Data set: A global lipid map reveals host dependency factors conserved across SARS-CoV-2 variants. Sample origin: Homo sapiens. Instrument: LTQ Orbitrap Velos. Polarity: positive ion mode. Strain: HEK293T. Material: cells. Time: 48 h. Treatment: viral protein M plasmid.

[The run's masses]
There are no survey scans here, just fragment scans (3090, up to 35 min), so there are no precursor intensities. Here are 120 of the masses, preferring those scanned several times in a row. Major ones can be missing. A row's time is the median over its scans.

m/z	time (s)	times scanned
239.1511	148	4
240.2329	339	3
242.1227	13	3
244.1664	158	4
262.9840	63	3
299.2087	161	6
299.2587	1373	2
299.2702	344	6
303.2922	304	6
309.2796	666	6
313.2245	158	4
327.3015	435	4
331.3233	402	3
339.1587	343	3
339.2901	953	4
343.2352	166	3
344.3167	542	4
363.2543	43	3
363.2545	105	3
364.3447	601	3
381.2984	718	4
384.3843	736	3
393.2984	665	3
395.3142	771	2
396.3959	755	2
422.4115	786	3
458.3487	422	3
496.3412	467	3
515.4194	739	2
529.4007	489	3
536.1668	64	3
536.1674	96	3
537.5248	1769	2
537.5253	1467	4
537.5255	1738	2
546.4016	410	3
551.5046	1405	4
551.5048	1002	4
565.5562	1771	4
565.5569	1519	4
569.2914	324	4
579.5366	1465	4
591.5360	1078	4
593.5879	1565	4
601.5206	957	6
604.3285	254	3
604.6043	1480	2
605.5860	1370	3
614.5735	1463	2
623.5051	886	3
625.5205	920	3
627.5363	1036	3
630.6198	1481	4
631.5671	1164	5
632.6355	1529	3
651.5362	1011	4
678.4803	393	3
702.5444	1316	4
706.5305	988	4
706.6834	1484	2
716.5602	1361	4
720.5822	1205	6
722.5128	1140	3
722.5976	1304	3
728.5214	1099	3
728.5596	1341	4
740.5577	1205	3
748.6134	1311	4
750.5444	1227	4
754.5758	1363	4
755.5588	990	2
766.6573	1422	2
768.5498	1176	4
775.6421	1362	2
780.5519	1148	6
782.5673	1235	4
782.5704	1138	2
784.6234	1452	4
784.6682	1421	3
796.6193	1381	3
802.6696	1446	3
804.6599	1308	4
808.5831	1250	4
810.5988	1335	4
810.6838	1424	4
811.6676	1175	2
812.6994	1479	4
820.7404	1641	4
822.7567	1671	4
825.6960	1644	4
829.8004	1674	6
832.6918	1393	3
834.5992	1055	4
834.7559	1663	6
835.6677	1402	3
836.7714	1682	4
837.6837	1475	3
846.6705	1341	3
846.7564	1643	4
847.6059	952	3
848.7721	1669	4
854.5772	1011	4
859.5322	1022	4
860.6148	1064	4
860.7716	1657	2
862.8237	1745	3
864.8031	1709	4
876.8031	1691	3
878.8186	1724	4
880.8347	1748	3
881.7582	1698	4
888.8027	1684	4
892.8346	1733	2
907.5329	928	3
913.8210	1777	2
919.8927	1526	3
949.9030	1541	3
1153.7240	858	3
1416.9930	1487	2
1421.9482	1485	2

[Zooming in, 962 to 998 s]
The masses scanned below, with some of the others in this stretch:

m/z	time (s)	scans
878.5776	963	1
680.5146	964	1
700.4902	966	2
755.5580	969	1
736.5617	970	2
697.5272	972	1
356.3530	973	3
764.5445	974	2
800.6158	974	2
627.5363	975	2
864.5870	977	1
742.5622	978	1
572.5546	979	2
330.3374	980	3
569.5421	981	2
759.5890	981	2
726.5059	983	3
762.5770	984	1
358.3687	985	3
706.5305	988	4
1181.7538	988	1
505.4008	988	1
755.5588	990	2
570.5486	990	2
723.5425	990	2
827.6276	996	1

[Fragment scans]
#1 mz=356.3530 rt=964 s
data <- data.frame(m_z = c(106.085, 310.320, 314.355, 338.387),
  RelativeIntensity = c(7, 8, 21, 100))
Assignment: Ion formula C22H46NO2+; adduct and structure open. Much of the strong signal is not assigned to this ion.

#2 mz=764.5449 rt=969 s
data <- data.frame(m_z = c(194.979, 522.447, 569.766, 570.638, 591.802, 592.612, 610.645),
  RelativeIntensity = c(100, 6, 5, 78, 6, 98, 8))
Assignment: Ion formula probably C40H79NO10P+. Much of the strong signal is not assigned to this ion.

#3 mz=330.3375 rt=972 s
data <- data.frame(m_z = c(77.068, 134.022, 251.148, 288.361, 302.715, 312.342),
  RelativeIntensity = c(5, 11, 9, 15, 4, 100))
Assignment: Ion formula probably C20H44NO2+. Much of the strong signal is not assigned to this ion.

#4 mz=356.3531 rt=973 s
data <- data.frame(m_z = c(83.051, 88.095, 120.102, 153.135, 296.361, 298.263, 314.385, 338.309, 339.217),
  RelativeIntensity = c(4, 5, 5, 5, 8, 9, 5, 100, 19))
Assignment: Ion formula C22H46NO2+; adduct and structure open. Much of the strong signal is not assigned to this ion.

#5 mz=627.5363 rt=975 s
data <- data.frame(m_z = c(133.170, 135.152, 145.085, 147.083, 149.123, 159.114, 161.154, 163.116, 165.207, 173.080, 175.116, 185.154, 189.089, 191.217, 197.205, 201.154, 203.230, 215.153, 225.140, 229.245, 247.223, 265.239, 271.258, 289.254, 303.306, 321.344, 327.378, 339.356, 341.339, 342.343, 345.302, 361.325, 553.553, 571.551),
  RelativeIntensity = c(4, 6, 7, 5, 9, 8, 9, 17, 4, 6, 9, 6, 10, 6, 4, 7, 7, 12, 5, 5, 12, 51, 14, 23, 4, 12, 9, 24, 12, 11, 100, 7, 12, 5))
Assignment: Ion formula probably C41H71O4+. Much of the strong signal is not assigned to this ion.

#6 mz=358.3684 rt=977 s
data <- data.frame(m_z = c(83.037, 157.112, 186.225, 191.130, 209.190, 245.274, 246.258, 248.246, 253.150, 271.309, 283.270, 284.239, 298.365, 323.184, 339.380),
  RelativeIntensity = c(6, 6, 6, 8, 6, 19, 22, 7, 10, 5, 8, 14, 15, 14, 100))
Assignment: Ion formula probably C22H48NO2+. Much of the strong signal is not assigned to this ion.

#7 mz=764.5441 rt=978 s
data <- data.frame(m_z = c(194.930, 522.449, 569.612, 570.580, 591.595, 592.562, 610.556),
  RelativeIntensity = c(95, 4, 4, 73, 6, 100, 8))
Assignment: Ion formula probably C40H79NO10P+. A better scan would help confirm this.

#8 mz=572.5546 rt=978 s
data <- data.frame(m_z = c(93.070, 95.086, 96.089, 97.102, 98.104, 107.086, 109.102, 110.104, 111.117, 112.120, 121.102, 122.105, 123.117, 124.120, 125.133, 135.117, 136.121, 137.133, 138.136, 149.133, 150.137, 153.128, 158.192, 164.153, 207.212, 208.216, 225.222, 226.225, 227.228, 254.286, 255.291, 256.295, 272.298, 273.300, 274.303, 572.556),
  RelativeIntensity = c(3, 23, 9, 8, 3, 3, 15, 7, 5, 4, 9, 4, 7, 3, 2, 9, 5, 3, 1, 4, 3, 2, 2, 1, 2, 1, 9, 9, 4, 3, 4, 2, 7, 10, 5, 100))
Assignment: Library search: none. No formula scored well. Fragments with one fitting formula: 153.128 C10H17O+, 149.133 C11H17+, 137.133 C10H17+, 135.117 C10H15+, 125.133 C9H17+, 123.117 C9H15+, 121.102 C9H13+, 111.117 C8H15+, 109.102 C8H13+, 107.086 C8H11+, 97.102 C7H13+, 95.086 C7H11+, 93.070 C7H9+.

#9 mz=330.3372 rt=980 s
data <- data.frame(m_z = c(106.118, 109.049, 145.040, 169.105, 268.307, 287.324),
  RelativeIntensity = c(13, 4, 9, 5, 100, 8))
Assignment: Ion formula C20H44NO2+; adduct and structure open. Much of the strong signal is not assigned to this ion.

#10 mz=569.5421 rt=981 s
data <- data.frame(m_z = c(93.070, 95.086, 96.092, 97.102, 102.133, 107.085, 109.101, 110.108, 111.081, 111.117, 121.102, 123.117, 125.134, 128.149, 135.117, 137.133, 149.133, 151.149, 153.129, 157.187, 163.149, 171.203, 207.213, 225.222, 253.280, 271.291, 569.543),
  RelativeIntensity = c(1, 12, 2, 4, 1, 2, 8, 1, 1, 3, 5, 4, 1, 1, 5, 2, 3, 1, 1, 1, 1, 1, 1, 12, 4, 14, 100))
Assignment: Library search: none. No formula scored well. Fragments with one fitting formula: 163.149 C12H19+, 151.149 C11H19+, 149.133 C11H17+, 137.133 C10H17+, 135.117 C10H15+, 123.117 C9H15+, 121.102 C9H13+, 111.117 C8H15+, 109.101 C8H13+, 107.085 C8H11+, 97.102 C7H13+, 95.086 C7H11+, 93.070 C7H9+.

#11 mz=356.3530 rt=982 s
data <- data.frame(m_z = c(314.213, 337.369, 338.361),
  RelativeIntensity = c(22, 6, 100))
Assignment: Ion formula C22H46NO2+; adduct and structure open. Much of the strong signal is not assigned to this ion.

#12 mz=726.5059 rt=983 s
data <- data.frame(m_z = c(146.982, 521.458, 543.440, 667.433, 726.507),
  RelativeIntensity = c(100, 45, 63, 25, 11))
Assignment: Ion C38H74NNaO8P+, likely [M+Na]+ of C38H74NO8P; structure open. Likely class: Glycerophospholipids.
Peaks:
  146.982 C2H5NaO4P+
  521.458 C33H61O4+
  667.433 C35H65NaO8P+ (C3H9N lost)
  726.507 precursor

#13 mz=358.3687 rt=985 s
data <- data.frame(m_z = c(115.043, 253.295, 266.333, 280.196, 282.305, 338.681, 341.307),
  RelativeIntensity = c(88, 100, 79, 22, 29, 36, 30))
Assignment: Ion formula probably C22H48NO2+. Much of the strong signal is not assigned to this ion.

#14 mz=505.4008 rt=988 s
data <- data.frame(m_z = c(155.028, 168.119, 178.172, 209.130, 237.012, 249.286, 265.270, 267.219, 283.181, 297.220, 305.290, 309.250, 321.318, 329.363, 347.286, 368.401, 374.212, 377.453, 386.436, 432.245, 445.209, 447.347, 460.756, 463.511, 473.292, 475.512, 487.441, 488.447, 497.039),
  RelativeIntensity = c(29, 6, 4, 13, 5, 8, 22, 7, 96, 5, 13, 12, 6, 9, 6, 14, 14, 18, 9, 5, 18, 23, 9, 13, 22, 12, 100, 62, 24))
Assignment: Ion formula probably C30H53N2O4+. A better scan would help confirm this. Much of the strong signal is not assigned to this ion.

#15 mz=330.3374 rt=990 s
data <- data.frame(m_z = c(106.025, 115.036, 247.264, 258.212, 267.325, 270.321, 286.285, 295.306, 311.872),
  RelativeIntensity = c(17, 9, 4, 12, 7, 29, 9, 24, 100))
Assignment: Ion formula probably C20H44NO2+. Much of the strong signal is not assigned to this ion.

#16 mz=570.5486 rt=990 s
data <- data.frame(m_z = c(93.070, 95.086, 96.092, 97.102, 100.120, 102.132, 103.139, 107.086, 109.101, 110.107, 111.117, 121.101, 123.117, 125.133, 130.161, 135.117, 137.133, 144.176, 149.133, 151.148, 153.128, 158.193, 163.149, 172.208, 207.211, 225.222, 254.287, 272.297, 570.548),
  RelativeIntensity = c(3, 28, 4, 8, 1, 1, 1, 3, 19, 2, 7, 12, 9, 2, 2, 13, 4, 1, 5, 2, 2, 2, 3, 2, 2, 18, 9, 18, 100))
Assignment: Ion formula probably C35H72NO4+. A better scan would help confirm this.
Peaks:
  93.070 C7H9+
  95.086 C7H11+
  97.102 C7H13+
  107.086 C8H11+
  109.101 C8H13+
  111.117 C8H15+
  121.101 C9H13+
  123.117 C9H15+
  125.133 C9H17+
  135.117 C10H15+
  137.133 C10H17+
  144.176 C9H22N+
  149.133 C11H17+
  151.148 C11H19+
  153.128 C10H17O+
  163.149 C12H19+
  207.211 C15H27+
  225.222 C15H29O+
  570.548 precursor

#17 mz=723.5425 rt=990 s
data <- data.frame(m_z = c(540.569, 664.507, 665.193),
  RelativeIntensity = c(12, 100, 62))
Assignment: [M+Na]+ of SM 34:2;O2, C39H77N2O6P. A better scan would help confirm this.

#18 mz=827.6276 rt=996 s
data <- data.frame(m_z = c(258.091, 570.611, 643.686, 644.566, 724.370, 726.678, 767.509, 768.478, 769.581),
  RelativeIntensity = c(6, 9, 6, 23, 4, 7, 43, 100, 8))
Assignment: Ion formula probably C46H88N2O8P+. Much of the strong signal is not assigned to this ion.

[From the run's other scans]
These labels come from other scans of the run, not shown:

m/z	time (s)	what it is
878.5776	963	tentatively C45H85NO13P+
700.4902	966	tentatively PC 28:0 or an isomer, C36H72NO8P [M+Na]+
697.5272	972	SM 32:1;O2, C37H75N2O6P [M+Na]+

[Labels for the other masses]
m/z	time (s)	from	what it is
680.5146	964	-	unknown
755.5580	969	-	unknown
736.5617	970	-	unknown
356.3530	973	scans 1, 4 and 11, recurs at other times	probably C22H46NO2+ (the spectrum may be mixed) (perhaps background, or a peak's tail)
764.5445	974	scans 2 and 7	tentatively C40H79NO10P+ (the spectrum may be mixed)
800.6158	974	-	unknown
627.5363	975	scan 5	tentatively C41H71O4+ (the spectrum may be mixed)
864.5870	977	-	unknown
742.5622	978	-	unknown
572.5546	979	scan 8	unknown
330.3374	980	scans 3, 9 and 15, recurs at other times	tentatively C20H44NO2+ (the spectrum may be mixed) (perhaps background, or a peak's tail)
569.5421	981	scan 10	unknown
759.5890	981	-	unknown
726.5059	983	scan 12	probably C38H74NO8P [M+Na]+
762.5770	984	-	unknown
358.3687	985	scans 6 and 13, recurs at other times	tentatively C22H48NO2+ (the spectrum may be mixed) (perhaps background, or a peak's tail)
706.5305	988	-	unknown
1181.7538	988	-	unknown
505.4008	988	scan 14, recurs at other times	tentatively C30H53N2O4+ (the spectrum may be mixed) (perhaps background, or a peak's tail)
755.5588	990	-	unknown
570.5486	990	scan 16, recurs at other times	tentatively C35H72NO4+ (perhaps background, or a peak's tail)
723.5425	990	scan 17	likely SM 34:2;O2, C39H77N2O6P [M+Na]+
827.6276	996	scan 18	tentatively C46H88N2O8P+ (the spectrum may be mixed)